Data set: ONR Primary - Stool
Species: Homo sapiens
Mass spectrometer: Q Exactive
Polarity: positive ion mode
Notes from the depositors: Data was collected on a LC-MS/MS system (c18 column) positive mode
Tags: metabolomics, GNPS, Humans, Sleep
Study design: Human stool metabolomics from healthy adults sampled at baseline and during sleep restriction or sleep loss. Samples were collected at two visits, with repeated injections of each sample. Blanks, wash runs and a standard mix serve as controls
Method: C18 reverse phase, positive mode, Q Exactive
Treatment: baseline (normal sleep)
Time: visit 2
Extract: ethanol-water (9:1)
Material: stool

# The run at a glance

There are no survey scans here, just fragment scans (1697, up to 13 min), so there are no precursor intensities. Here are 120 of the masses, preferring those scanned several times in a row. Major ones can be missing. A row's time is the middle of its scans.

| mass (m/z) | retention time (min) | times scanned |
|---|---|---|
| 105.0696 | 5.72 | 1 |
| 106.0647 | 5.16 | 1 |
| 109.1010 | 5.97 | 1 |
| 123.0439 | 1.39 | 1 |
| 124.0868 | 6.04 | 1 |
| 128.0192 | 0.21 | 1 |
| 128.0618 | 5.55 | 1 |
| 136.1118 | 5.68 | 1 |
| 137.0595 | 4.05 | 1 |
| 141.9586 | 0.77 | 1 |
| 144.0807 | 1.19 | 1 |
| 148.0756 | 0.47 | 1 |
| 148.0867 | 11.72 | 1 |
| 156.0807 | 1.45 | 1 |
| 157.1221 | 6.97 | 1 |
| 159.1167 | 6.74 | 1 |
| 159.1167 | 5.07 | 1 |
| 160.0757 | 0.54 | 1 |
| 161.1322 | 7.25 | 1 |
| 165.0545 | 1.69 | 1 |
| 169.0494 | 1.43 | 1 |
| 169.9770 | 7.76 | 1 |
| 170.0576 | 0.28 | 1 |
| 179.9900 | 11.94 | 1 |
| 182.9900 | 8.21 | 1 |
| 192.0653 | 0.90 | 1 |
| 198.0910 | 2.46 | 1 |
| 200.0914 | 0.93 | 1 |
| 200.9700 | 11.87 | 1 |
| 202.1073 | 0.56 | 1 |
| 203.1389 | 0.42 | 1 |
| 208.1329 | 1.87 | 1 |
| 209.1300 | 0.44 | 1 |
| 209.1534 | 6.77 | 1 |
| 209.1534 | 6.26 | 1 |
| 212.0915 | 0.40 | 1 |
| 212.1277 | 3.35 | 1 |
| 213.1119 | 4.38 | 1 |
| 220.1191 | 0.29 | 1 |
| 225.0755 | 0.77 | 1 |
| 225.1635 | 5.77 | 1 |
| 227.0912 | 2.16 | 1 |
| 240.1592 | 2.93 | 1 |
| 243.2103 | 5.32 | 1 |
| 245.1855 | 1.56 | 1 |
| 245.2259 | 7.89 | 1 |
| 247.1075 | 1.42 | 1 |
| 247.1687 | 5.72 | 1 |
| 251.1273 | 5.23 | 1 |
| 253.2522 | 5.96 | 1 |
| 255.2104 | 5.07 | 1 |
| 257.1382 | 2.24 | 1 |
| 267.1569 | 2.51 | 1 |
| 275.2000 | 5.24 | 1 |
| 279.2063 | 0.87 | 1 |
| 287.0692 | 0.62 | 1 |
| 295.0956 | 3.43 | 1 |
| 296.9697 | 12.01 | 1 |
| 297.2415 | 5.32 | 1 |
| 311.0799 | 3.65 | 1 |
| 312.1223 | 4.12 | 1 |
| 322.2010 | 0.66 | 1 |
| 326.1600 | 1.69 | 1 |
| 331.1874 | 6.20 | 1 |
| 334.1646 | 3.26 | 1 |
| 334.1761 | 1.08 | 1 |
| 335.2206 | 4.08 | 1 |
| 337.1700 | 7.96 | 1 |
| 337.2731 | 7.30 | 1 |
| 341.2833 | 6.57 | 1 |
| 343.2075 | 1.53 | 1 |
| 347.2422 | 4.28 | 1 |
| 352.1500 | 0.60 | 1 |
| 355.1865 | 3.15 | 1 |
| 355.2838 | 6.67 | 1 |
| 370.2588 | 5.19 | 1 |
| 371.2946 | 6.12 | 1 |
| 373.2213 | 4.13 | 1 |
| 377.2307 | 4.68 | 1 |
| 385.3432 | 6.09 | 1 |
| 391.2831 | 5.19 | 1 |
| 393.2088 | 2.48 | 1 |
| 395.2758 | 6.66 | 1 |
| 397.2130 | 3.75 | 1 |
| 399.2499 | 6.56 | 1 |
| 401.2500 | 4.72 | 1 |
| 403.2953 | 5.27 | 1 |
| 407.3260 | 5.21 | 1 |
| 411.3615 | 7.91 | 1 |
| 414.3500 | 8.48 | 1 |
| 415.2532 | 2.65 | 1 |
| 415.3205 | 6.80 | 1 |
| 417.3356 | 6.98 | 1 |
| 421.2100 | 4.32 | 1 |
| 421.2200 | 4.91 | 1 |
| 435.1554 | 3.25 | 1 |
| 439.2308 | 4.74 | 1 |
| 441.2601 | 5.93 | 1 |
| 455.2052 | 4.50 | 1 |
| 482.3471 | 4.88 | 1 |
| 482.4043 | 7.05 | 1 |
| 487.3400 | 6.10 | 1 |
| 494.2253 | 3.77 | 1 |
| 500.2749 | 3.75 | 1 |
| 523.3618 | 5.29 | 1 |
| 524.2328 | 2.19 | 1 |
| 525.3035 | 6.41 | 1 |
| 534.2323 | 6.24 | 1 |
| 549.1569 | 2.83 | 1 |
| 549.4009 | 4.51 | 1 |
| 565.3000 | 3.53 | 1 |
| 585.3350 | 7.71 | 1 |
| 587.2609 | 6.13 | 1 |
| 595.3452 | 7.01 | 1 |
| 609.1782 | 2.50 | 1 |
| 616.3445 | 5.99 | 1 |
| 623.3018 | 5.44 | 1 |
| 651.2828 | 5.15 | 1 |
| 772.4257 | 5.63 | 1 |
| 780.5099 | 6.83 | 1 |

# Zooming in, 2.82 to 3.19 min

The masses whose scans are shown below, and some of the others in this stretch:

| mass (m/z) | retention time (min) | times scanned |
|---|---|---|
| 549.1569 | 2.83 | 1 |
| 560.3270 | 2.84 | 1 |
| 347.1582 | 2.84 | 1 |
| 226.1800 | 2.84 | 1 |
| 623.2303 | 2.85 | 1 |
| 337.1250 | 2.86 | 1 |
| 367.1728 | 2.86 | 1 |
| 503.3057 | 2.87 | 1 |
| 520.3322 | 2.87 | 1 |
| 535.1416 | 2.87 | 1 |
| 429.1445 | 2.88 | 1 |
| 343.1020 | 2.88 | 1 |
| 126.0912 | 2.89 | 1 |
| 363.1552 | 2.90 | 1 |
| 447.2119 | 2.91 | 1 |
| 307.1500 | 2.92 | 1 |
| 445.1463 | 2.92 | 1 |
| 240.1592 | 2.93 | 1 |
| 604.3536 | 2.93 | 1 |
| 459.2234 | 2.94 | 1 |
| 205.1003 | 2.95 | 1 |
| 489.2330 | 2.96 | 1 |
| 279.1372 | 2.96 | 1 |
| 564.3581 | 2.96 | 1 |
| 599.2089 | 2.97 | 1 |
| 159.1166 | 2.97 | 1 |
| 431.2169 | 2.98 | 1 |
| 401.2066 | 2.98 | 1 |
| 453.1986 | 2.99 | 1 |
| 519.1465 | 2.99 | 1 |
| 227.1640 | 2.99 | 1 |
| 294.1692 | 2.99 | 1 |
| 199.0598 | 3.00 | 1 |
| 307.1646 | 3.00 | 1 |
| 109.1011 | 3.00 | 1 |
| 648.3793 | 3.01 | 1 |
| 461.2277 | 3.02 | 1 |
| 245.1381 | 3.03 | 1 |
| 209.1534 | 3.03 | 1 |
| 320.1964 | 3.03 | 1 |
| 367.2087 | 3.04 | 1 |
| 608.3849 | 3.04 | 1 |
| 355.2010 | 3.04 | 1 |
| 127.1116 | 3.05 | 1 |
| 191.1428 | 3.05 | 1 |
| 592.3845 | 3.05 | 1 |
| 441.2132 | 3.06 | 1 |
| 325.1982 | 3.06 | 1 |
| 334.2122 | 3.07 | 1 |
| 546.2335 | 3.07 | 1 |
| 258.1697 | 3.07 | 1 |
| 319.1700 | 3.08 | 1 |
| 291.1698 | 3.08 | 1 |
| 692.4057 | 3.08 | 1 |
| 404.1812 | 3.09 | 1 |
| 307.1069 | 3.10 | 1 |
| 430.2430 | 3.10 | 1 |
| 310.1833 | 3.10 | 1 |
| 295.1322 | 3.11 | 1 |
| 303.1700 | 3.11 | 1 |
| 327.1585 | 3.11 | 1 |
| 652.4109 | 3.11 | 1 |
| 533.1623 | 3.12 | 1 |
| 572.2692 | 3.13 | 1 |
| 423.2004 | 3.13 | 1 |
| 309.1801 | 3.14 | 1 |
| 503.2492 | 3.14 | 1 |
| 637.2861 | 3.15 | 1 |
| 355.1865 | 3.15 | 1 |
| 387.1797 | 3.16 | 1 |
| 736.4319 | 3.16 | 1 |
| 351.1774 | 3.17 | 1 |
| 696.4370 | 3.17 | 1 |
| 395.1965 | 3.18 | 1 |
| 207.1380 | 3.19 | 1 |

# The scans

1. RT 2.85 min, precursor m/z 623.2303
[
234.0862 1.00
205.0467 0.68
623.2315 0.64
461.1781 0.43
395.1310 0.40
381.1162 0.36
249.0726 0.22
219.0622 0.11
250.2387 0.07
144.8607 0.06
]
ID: Likely formula C28H40O14 ([M+Na]+, ion C28H40NaO14+). Confidence 0.96. Class: Lignan glycosides.
Annotated peaks:
  623.2315 = C28H40NaO14+ (precursor)
  461.1781 = C22H30NaO9+ (loss of C6H10O5)
  395.1310 = C17H24NaO9+
  381.1162 = C16H22NaO9+
  249.0726 = C11H14NaO5+
  234.0862 = C11H15NaO4+•
  219.0622 = C10H12NaO4+
  205.0467 = C9H10NaO4+
Candidates for C28H40O14 [M+Na]+, with the chance of each:
  COc1cc(CCCO)cc(OC)c1OC(CO)C(O)c1cc(OC)c(OC2OC(CO)C(O)C(O)C2O)c(OC)c1 (in silico), p=0.16
  other, p=0.84

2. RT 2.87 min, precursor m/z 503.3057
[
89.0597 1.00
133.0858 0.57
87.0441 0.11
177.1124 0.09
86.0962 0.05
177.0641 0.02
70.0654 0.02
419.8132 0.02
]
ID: [M+H]+ of undecaethylene glycol (C22H46O12); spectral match. OCCOCCOCCOCCOCCOCCOCCOCCOCCOCCOCCO.
Annotated peaks:
  177.1124 = C8H17O4+
  133.0858 = C6H13O3+
  89.0597 = C4H9O2+
  87.0441 = C4H7O2+

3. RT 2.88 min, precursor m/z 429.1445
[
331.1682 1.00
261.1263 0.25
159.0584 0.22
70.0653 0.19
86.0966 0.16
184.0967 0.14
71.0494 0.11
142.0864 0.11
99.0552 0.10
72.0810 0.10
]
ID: Likely formula C15H29N2O8PS ([M+H]+, ion C15H30N2O8PS+). Confidence 0.94.
Annotated peaks:
  331.1682 = C15H27N2O4S+ (loss of H3PO4)
  261.1263 = C11H21N2O3S+ (loss of C4H9O5P)
  184.0967 = C9H14NO3+
  159.0584 = C6H11N2OS+
  142.0864 = C7H12NO2+
  99.0552 = C4H7N2O+
  86.0966 = C5H12N+
  72.0810 = C4H10N+
  71.0494 = C4H7O+
  70.0653 = C4H8N+
Candidates for C15H29N2O8PS [M+H]+, with the chance of each:
  butanoyl-4'-phosphopantetheine, CCCC(=O)SCCNC(=O)CCNC(=O)C(O)C(C)(C)COP(=O)(O)O, p=0.48
  other, p=0.52

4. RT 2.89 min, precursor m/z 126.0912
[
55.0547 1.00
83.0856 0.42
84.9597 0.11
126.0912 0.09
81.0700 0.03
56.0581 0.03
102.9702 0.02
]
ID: Ion formula C7H12NO+; adduct and structure open. Confidence 1.00.
Annotated peaks:
  126.0912 = C7H12NO+ (precursor)
  83.0856 = C6H11+ (loss of HNCO)
  55.0547 = C4H7+ (loss of C3H5NO)

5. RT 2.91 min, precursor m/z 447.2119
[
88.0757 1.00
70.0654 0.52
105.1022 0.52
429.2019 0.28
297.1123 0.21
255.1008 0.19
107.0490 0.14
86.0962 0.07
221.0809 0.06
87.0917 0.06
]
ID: Best ion formula, uncertain: C23H31N2O7+. Confidence 0.65.
Annotated peaks:
  429.2019 = C23H29N2O6+ (loss of H2O)
  297.1123 = C18H17O4+ (loss of C5H14N2O3)
  255.1008 = C16H15O3+ (loss of C7H16N2O4)
  221.0809 = C12H13O4+
  107.0490 = C7H7O+
  105.1022 = C4H13N2O+
  88.0757 = C4H10NO+
  87.0917 = C4H11N2+
  86.0962 = C5H12N+
  70.0654 = C4H8N+

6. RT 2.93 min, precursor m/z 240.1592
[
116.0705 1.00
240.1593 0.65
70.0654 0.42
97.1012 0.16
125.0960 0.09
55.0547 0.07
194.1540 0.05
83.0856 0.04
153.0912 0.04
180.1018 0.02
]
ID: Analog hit: 3-hydroxylauroyl proline | CCCCCCCCCC(O)CC(=O)N1CCCC1C(=O)O | [M+H-H2O]+ | delta -56.0626 | -C4H8. (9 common, 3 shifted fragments) Ion formula C13H22NO3+. The formula is firmer than the structure.
Annotated peaks:
  240.1593 = C13H22NO3+ (precursor)
  194.1540 = C12H20NO+ (loss of CH2O2)
  125.0960 = C8H13O+ (loss of C5H9NO2)
  116.0705 = C5H10NO2+ (loss of C8H12O)
  97.1012 = C7H13+ (loss of C6H9NO3)
  83.0856 = C6H11+ (loss of C7H11NO3)
  70.0654 = C4H8N+ (loss of C9H14O3)
  55.0547 = C4H7+ (loss of C9H15NO3)

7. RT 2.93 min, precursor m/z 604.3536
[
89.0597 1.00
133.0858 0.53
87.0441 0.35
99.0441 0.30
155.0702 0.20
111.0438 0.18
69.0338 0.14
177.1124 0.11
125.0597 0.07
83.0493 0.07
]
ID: Likely formula C26H50O14 ([M+NH4]+, ion C26H54NO14+). Confidence 0.96.
Annotated peaks:
  177.1124 = C8H17O4+
  155.0702 = C8H11O3+
  133.0858 = C6H13O3+
  125.0597 = C7H9O2+
  111.0438 = C6H7O2+
  99.0441 = C5H7O2+
  89.0597 = C4H9O2+
  87.0441 = C4H7O2+
  83.0493 = C5H7O+
  69.0338 = C4H5O+

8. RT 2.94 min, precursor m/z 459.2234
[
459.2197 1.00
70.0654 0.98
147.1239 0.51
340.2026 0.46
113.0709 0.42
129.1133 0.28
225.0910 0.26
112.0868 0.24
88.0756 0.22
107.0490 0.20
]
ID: Tentative formulas, best first: C23H31N4O6+, score 0.81. The first would be C23H30N4O6 as [M+H]+. If C23H31N4O6+: peaks explained: 340.2026 C20H26N3O2+, 225.0910 C15H13O2+, 147.1239 C5H15N4O+, 129.1133 C5H13N4+, 113.0709 C5H9N2O+, 112.0868 C5H10N3+, 107.0490 C7H7O+, 88.0756 C4H10NO+, 70.0654 C4H8N+. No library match.

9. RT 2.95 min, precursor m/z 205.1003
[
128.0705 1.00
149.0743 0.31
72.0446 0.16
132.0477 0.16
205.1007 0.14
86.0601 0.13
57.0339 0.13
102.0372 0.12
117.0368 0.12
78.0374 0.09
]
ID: Likely formula C8H16N2O2S ([M+H]+, ion C8H17N2O2S+). Confidence 0.95.
Annotated peaks:
  205.1007 = C8H17N2O2S+ (precursor)
  149.0743 = C5H13N2OS+ (loss of C3H4O)
  132.0477 = C5H10NOS+ (loss of C3H7NO)
  128.0705 = C6H10NO2+ (loss of C2H7NS)
  117.0368 = C5H9OS+ (loss of C3H8N2O)
  102.0372 = C4H8NS+ (loss of C4H9NO2)
  86.0601 = C4H8NO+ (loss of C4H9NOS)
  78.0374 = C2H8NS+ (loss of C6H9NO2)
  72.0446 = C3H6NO+ (loss of C5H11NOS)
  57.0339 = C3H5O+ (loss of C5H12N2OS)
Candidates for C8H16N2O2S [M+H]+, with the chance of each:
  CCC(=O)NCCC(=O)NCCS (in silico), p=0.10
  other, p=0.90

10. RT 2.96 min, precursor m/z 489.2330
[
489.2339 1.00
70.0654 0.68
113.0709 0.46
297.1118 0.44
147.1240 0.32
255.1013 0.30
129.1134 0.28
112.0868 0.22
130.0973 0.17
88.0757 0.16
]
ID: Likely formula C24H32N4O7 ([M+H]+, ion C24H33N4O7+). Confidence 0.87.
Annotated peaks:
  489.2339 = C24H33N4O7+ (precursor)
  297.1118 = C18H17O4+ (loss of C6H16N4O3)
  255.1013 = C16H15O3+
  147.1240 = C5H15N4O+
  130.0973 = C5H12N3O+
  129.1134 = C5H13N4+
  113.0709 = C5H9N2O+
  112.0868 = C5H10N3+
  88.0757 = C4H10NO+
  70.0654 = C4H8N+

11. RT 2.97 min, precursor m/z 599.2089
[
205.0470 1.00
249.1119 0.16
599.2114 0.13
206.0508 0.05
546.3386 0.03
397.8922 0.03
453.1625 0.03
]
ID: Likely formula C29H36O12 ([M+Na]+, ion C29H36NaO12+). Confidence 0.99.
Annotated peaks:
  599.2114 = C29H36NaO12+ (precursor)
  249.1119 = C14H17O4+
  205.0470 = C9H10NaO4+

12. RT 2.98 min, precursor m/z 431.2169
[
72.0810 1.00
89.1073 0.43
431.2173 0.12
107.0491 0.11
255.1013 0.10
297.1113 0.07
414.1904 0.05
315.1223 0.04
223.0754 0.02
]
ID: Likely formula C23H30N2O6 ([M+H]+, ion C23H31N2O6+). Confidence 0.87.
Annotated peaks:
  431.2173 = C23H31N2O6+ (precursor)
  414.1904 = C23H28NO6+ (loss of NH3)
  315.1223 = C18H19O5+ (loss of C5H12N2O)
  297.1113 = C18H17O4+ (loss of C5H14N2O2)
  255.1013 = C16H15O3+ (loss of C7H16N2O3)
  107.0491 = C7H7O+
  89.1073 = C4H13N2+
  72.0810 = C4H10N+

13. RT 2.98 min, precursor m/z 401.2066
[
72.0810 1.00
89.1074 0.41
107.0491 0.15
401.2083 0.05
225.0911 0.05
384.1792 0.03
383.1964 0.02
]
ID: Likely formula C22H28N2O5 ([M+H]+, ion C22H29N2O5+). This scan alone may not settle the call. Confidence 0.90.
Annotated peaks:
  401.2083 = C22H29N2O5+ (precursor)
  225.0911 = C15H13O2+ (loss of C7H16N2O3)
  107.0491 = C7H7O+
  89.1074 = C4H13N2+
  72.0810 = C4H10N+
Candidates for C22H28N2O5 [M+H]+, with the chance of each:
  O=C(CCc1ccc(O)cc1)NCCCCNC(=O)CCc1ccc(O)c(O)c1 (in silico), p=0.17
  other, p=0.83

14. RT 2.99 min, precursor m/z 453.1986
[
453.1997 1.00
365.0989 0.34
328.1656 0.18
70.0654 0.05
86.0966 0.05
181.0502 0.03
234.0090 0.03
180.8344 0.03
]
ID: Appears at about the same time as scan 12, and together they fit one molecule, C23H30N2O6, as [M+H]+ there and [M+Na]+ here. So this ion is probably C23H30N2NaO6+.
Annotated peaks:
  453.1997 = C23H30N2NaO6+ (precursor)
  365.0989 = C19H18NaO6+ (loss of C4H12N2)
  181.0502 = C9H9O4+
  86.0966 = C5H12N+
  70.0654 = C4H8N+

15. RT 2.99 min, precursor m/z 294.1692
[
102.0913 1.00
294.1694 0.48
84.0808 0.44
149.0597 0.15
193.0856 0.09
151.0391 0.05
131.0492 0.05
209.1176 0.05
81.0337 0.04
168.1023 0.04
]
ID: Ion formula C16H24NO4+; adduct and structure open. Confidence 1.00.
Annotated peaks:
  294.1694 = C16H24NO4+ (precursor)
  209.1176 = C12H17O3+ (loss of C4H7NO)
  193.0856 = C11H13O3+ (loss of C5H11NO)
  151.0391 = C8H7O3+ (loss of C8H17NO)
  149.0597 = C9H9O2+ (loss of C7H15NO2)
  131.0492 = C9H7O+ (loss of C7H17NO3)
  102.0913 = C5H12NO+ (loss of C11H12O3)
  84.0808 = C5H10N+
  81.0337 = C5H5O+

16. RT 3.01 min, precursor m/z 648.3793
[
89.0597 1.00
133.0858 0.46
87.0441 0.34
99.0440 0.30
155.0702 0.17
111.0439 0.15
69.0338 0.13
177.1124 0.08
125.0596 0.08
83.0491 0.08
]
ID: Likely formula C28H54O15 ([M+NH4]+, ion C28H58NO15+). Confidence 0.96.
Annotated peaks:
  177.1124 = C8H17O4+
  155.0702 = C8H11O3+
  133.0858 = C6H13O3+
  125.0596 = C7H9O2+
  111.0439 = C6H7O2+
  99.0440 = C5H7O2+
  89.0597 = C4H9O2+
  87.0441 = C4H7O2+
  83.0491 = C5H7O+
  69.0338 = C4H5O+
Candidates for C28H54O15 [M+NH4]+, with the chance of each:
  OCCOCCOCCOCCOCCOCCOC1COC2C(OCCOCCOCCOCCOCCO)COC12 (in silico), p=0.14
  other, p=0.86

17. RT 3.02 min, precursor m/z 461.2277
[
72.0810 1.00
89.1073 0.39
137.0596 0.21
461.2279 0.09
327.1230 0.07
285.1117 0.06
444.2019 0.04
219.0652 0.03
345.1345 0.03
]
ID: Formula only (level 4): C24H32N2O7, [M+H]+.
Annotated peaks:
  461.2279 = C24H33N2O7+ (precursor)
  327.1230 = C19H19O5+ (loss of C5H14N2O2)
  285.1117 = C17H17O4+ (loss of C7H16N2O3)
  137.0596 = C8H9O2+
  89.1073 = C4H13N2+
  72.0810 = C4H10N+

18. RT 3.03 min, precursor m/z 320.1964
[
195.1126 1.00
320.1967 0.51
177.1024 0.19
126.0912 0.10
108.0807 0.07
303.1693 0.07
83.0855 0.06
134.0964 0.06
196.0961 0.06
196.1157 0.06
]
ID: Ion C17H26N3O3+; neutral C17H25N3O3, RDBE 7; structure open.
Annotated peaks:
  320.1967 = C17H26N3O3+ (precursor)
  303.1693 = C17H23N2O3+ (loss of NH3)
  196.0961 = C10H14NO3+ (loss of C7H12N2)
  195.1126 = C10H15N2O2+ (loss of C7H11NO)
  177.1024 = C10H13N2O+ (loss of C7H13NO2)
  134.0964 = C9H12N+ (loss of C8H14N2O3)
  126.0912 = C7H12NO+ (loss of C10H14N2O2)
  108.0807 = C7H10N+
  83.0855 = C6H11+

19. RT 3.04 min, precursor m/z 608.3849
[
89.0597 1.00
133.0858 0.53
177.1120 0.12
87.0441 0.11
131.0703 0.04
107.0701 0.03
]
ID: C26H54O14, [M+NH4]+: HO-PEG13-OH or an isomer (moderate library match). OCCOCCOCCOCCOCCOCCOCCOCCOCCOCCOCCOCCOCCO.
Annotated peaks:
  177.1120 = C8H17O4+
  133.0858 = C6H13O3+
  89.0597 = C4H9O2+
  87.0441 = C4H7O2+

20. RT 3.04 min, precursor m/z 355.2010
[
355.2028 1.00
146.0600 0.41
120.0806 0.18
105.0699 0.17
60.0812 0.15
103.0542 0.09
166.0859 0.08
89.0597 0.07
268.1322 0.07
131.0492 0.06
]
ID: Ion formula C21H27N2O3+; adduct and structure open. Confidence 0.94.
Annotated peaks:
  355.2028 = C21H27N2O3+ (precursor)
  268.1322 = C17H18NO2+ (loss of C4H9NO)
  166.0859 = C9H12NO2+ (loss of C12H15NO)
  146.0600 = C9H8NO+
  131.0492 = C9H7O+
  120.0806 = C8H10N+
  105.0699 = C8H9+
  103.0542 = C8H7+
  60.0812 = C3H10N+

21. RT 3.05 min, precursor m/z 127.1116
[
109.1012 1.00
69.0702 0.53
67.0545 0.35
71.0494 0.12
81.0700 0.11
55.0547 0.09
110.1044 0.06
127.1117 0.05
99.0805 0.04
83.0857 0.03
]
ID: Ion formula C8H15O+; adduct and structure open. Confidence 1.00.
Annotated peaks:
  127.1117 = C8H15O+ (precursor)
  109.1012 = C8H13+ (loss of H2O)
  99.0805 = C6H11O+ (loss of C2H4)
  81.0700 = C6H9+ (loss of C2H6O)
  71.0494 = C4H7O+ (loss of C4H8)
  69.0702 = C5H9+ (loss of C3H6O)
  67.0545 = C5H7+ (loss of C3H8O)
  55.0547 = C4H7+ (loss of C4H8O)
Candidates for C8H14O [M+H]+, with the chance of each:
  sulcatone, CC(=O)CCC=C(C)C, p=0.32
  5-Octen-2-one, CCC=CCCC(C)=O, p=0.05
  5-Methyl-5-hepten-2-one, CC=C(C)CCC(C)=O, p=0.05
  other, p=0.58

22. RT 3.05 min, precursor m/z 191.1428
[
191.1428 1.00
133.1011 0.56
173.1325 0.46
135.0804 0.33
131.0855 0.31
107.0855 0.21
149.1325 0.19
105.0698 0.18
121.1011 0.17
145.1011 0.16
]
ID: Ion formula C13H19O+; adduct and structure open. Confidence 1.00.
Annotated peaks:
  191.1428 = C13H19O+ (precursor)
  173.1325 = C13H17+ (loss of H2O)
  149.1325 = C11H17+ (loss of C2H2O)
  145.1011 = C11H13+ (loss of C2H6O)
  135.0804 = C9H11O+ (loss of C4H8)
  133.1011 = C10H13+ (loss of C3H6O)
  131.0855 = C10H11+ (loss of C3H8O)
  121.1011 = C9H13+ (loss of C4H6O)
  107.0855 = C8H11+ (loss of C5H8O)
  105.0698 = C8H9+ (loss of C5H10O)

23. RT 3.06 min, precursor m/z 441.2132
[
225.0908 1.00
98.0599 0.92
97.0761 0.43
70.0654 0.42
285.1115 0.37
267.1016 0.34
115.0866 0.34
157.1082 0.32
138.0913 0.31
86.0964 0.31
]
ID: By mass alone: 157.1082 C6H13N4O+, 138.0913 C8H12NO+, 115.0866 C5H11N2O+, 98.0599 C5H8NO+, 97.0761 C5H9N2+, 86.0964 C5H12N+, 70.0654 C4H8N+. Commonly read as 86.0964 (leucine or isoleucine immonium), 70.0654 (proline immonium), though other structures fit. Tentative formulas, best first: C23H29N4O5+, score 0.22. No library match.

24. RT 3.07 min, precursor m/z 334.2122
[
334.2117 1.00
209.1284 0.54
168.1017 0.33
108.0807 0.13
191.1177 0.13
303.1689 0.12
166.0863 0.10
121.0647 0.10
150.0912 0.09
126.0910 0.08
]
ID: Tentative formulas, best first: C18H28N3O3+, score 0.68. The first would be C18H27N3O3 as [M+H]+. If C18H28N3O3+: fragment formulas: 209.1284 C11H17N2O2+, 191.1177 C11H15N2O+, 168.1017 C9H14NO2+, 166.0863 C9H12NO2+, 150.0912 C9H12NO+, 126.0910 C7H12NO+, 121.0647 C8H9O+, 108.0807 C7H10N+. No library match.

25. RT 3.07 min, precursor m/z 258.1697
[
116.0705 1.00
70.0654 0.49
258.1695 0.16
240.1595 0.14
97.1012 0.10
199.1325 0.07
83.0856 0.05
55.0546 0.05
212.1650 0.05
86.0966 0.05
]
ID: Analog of 3-hydroxylauroyl proline (CCCCCCCCCC(O)CC(=O)N1CCCC1C(=O)O); mass difference -56.0626, -C4H8. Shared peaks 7, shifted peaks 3. So [M+H]+ of C13H23NO4. Probably C4H8 fewer (shorter chain); the site is not known. The formula is firmer than the structure.
Annotated peaks:
  258.1695 = C13H24NO4+ (precursor)
  240.1595 = C13H22NO3+ (loss of H2O)
  212.1650 = C12H22NO2+ (loss of CH2O2)
  116.0705 = C5H10NO2+ (loss of C8H14O2)
  97.1012 = C7H13+ (loss of C6H11NO4)
  83.0856 = C6H11+ (loss of C7H13NO4)
  70.0654 = C4H8N+ (loss of C9H16O4)
  55.0546 = C4H7+

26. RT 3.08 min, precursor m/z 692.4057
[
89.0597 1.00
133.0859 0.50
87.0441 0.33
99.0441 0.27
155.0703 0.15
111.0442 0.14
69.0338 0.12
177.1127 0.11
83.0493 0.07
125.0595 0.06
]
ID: Likely formula C30H58O16 ([M+NH4]+, ion C30H62NO16+). Confidence 0.97.
Annotated peaks:
  177.1127 = C8H17O4+
  155.0703 = C8H11O3+
  133.0859 = C6H13O3+
  125.0595 = C7H9O2+
  111.0442 = C6H7O2+
  99.0441 = C5H7O2+
  89.0597 = C4H9O2+
  87.0441 = C4H7O2+
  83.0493 = C5H7O+
  69.0338 = C4H5O+

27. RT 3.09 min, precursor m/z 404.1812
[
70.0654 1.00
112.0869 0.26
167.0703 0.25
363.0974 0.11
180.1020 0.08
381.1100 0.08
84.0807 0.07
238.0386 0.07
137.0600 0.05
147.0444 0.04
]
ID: Tentative formulas, best first: C20H26N3O6+, score 0.77. The first would be C20H25N3O6 as [M+H]+. If C20H26N3O6+: assigned product ions: 180.1020 C10H14NO2+, 167.0703 C9H11O3+, 137.0600 C8H9O2+, 112.0869 C5H10N3+, 84.0807 C5H10N+, 70.0654 C4H8N+. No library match.

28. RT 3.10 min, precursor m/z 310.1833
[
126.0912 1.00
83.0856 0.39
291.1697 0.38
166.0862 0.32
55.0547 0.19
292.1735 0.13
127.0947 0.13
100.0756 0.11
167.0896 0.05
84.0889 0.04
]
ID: By mass alone: 126.0912 C7H12NO+, 100.0756 C5H10NO+, 83.0856 C6H11+, 55.0547 C4H7+. No confident formula. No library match.

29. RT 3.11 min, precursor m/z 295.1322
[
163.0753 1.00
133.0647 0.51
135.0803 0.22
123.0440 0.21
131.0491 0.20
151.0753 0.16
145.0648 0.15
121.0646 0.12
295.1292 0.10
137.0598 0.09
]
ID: Ion formula C19H19O3+; adduct and structure open. Confidence 0.99.
Annotated peaks:
  163.0753 = C10H11O2+ (loss of C9H8O)
  151.0753 = C9H11O2+ (loss of C10H8O)
  145.0648 = C10H9O+ (loss of C9H10O2)
  137.0598 = C8H9O2+ (loss of C11H10O)
  135.0803 = C9H11O+ (loss of C10H8O2)
  133.0647 = C9H9O+ (loss of C10H10O2)
  131.0491 = C9H7O+ (loss of C10H12O2)
  123.0440 = C7H7O2+ (loss of C12H12O)
  121.0646 = C8H9O+ (loss of C11H10O2)

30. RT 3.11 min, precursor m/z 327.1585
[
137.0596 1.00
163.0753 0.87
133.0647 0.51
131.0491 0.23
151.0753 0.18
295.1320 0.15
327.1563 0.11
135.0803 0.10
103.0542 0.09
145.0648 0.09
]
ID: Ion formula C20H23O4+; adduct and structure open. Confidence 1.00.
Annotated peaks:
  327.1563 = C20H23O4+ (precursor)
  295.1320 = C19H19O3+ (loss of CH4O)
  163.0753 = C10H11O2+ (loss of C10H12O2)
  151.0753 = C9H11O2+ (loss of C11H12O2)
  145.0648 = C10H9O+ (loss of C10H14O3)
  137.0596 = C8H9O2+ (loss of C12H14O2)
  135.0803 = C9H11O+ (loss of C11H12O3)
  133.0647 = C9H9O+ (loss of C11H14O3)
  131.0491 = C9H7O+ (loss of C11H16O3)
  103.0542 = C8H7+

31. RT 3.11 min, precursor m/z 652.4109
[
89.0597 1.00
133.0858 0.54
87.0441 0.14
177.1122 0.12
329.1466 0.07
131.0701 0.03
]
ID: C28H58O15, [M+NH4]+: HO-PEG14-OH or an isomer (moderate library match). OCCOCCOCCOCCOCCOCCOCCOCCOCCOCCOCCOCCOCCOCCO.
Annotated peaks:
  177.1122 = C8H17O4+
  133.0858 = C6H13O3+
  131.0701 = C6H11O3+
  89.0597 = C4H9O2+
  87.0441 = C4H7O2+

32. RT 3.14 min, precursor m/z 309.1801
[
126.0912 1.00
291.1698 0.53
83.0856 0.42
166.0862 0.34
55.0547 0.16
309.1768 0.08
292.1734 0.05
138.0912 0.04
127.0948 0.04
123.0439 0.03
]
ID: Best ion formula, uncertain: C16H25N2O4+. This ion alone may not settle the call. Confidence 0.59.
Annotated peaks:
  291.1698 = C16H23N2O3+ (loss of H2O)
  166.0862 = C9H12NO2+ (loss of C7H13NO2)
  126.0912 = C7H12NO+ (loss of C9H13NO3)
  83.0856 = C6H11+
  55.0547 = C4H7+

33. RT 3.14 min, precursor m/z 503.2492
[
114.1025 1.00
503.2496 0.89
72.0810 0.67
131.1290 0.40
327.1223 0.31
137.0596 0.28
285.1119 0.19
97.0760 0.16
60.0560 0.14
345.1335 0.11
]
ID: Likely formula C25H34N4O7 ([M+H]+, ion C25H35N4O7+). Confidence 0.96.
Annotated peaks:
  503.2496 = C25H35N4O7+ (precursor)
  345.1335 = C19H21O6+ (loss of C6H14N4O)
  327.1223 = C19H19O5+ (loss of C6H16N4O2)
  285.1119 = C17H17O4+
  137.0596 = C8H9O2+
  131.1290 = C5H15N4+
  114.1025 = C5H12N3+
  97.0760 = C5H9N2+
  72.0810 = C4H10N+

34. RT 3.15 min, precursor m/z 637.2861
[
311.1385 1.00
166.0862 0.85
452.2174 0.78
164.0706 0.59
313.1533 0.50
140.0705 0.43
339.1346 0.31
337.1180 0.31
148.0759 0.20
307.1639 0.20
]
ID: By mass alone: 140.0705 C7H10NO2+. Tentative formulas, best first: C33H41N4O9+, score 0.21. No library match.

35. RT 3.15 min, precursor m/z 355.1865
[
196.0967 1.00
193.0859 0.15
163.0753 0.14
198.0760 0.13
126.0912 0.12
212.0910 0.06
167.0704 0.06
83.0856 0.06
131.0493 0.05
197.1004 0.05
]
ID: Best ion formula, uncertain: C17H27N2O6+. This ion alone may not settle the call. Confidence 0.53.
Annotated peaks:
  212.0910 = C10H14NO4+ (loss of C7H13NO2)
  198.0760 = C9H12NO4+ (loss of C8H15NO2)
  196.0967 = C10H14NO3+ (loss of C7H13NO3)
  193.0859 = C11H13O3+ (loss of C6H14N2O3)
  167.0704 = C9H11O3+ (loss of C8H16N2O3)
  163.0753 = C10H11O2+ (loss of C7H16N2O4)
  131.0493 = C9H7O+
  126.0912 = C7H12NO+
  83.0856 = C6H11+

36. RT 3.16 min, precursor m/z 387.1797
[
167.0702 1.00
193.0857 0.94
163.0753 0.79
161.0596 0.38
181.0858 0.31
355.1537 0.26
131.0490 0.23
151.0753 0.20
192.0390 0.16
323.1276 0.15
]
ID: Ion formula C22H27O6+; adduct and structure open. Confidence 0.95.
Annotated peaks:
  355.1537 = C21H23O5+ (loss of CH4O)
  323.1276 = C20H19O4+
  193.0857 = C11H13O3+ (loss of C11H14O3)
  181.0858 = C10H13O3+
  167.0702 = C9H11O3+
  163.0753 = C10H11O2+
  161.0596 = C10H9O2+
  151.0753 = C9H11O2+
  131.0490 = C9H7O+

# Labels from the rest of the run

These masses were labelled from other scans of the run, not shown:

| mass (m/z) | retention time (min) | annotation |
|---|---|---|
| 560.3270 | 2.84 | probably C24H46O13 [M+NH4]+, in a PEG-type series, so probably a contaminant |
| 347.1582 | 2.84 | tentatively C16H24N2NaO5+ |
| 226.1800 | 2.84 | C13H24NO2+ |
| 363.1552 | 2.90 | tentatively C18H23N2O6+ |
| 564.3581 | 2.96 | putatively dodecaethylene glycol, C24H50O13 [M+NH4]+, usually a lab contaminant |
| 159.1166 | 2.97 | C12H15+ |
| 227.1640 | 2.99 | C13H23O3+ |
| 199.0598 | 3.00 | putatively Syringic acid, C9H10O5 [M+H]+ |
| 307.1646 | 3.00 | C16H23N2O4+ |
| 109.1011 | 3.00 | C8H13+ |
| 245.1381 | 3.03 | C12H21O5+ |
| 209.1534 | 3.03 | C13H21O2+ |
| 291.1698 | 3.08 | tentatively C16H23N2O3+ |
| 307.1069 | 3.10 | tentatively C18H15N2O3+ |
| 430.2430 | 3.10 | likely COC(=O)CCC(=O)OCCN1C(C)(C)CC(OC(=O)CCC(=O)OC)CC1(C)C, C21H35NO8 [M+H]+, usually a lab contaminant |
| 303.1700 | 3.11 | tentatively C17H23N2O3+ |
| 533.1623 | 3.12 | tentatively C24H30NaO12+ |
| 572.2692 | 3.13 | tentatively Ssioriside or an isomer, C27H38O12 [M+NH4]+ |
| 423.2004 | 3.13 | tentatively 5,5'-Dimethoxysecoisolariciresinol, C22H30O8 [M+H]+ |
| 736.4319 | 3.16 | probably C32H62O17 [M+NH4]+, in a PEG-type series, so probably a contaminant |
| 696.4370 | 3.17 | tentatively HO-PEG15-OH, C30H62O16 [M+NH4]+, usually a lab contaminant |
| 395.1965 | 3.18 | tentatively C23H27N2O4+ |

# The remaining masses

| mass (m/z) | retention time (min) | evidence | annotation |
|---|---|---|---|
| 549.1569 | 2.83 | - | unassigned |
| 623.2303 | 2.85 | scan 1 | probably C28H40O14 [M+Na]+ |
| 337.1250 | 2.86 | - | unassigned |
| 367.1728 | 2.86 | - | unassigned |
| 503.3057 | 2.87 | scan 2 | putatively undecaethylene glycol, C22H46O12 [M+H]+, usually a lab contaminant |
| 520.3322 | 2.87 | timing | probably [M+NH4]+ of the molecule that gives 503.3057 (putatively undecaethylene glycol), usually a lab contaminant |
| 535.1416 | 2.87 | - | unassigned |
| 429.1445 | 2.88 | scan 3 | probably C15H29N2O8PS [M+H]+ |
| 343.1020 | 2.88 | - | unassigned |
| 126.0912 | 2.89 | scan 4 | C7H12NO+ |
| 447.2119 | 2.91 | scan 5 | tentatively C23H31N2O7+ |
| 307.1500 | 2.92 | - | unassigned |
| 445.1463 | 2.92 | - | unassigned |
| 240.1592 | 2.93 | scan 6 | C13H22NO3+ |
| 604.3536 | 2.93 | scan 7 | probably C26H50O14 [M+NH4]+, in a PEG-type series, so probably a contaminant |
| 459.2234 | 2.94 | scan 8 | unassigned |
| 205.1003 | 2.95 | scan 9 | probably C8H16N2O2S [M+H]+ |
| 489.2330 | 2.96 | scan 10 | probably C24H32N4O7 [M+H]+ |
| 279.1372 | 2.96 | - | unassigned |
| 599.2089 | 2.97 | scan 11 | probably C29H36O12 [M+Na]+ |
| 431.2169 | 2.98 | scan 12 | probably C23H30N2O6 [M+H]+ |
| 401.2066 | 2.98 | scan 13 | probably C22H28N2O5 [M+H]+ |
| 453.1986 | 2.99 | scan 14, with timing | probably [M+Na]+ of the molecule that gives 431.2169 (C23H30N2O6) |
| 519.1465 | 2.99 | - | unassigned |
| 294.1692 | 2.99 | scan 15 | C16H24NO4+ |
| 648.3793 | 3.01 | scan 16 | probably C28H54O15 [M+NH4]+, in a PEG-type series, so probably a contaminant |
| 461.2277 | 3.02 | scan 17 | probably C24H32N2O7 [M+H]+ |
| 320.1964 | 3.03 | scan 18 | C17H26N3O3+ |
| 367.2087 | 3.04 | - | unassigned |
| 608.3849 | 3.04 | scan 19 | tentatively HO-PEG13-OH or an isomer, C26H54O14 [M+NH4]+, usually a lab contaminant |
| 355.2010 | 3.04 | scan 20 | C21H27N2O3+ |
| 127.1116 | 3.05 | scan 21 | C8H15O+ |
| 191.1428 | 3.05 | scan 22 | C13H19O+ |
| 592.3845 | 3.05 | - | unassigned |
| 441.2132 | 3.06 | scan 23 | unassigned |
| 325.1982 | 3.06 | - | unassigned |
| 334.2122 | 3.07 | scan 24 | unassigned |
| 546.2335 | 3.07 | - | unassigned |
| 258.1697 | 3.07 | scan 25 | probably C13H23NO4 [M+H]+ |
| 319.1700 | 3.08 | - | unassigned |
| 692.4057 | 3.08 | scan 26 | probably C30H58O16 [M+NH4]+, in a PEG-type series, so probably a contaminant |
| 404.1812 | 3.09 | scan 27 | unassigned |
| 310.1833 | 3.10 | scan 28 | unassigned |
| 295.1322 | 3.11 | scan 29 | C19H19O3+ |
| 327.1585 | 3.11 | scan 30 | C20H23O4+ |
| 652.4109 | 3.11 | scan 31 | tentatively HO-PEG14-OH or an isomer, C28H58O15 [M+NH4]+, usually a lab contaminant |
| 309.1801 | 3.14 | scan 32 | tentatively C16H25N2O4+ |
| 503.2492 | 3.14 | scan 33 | probably C25H34N4O7 [M+H]+ |
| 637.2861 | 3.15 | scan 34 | unassigned |
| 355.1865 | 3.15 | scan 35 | tentatively C17H27N2O6+ |
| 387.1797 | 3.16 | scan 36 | C22H27O6+ |
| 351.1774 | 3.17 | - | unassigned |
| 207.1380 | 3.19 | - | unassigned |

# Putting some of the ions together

- At 2.87 min, 2 masses probably come from one molecule, putatively undecaethylene glycol (C22H46O12), usually a lab contaminant: 503.3057 [M+H]+ and 520.3322 [M+NH4]+.
- At 2.98 min, 2 masses probably come from one molecule, C23H30N2O6: 431.2169 [M+H]+ and 453.1986 [M+Na]+.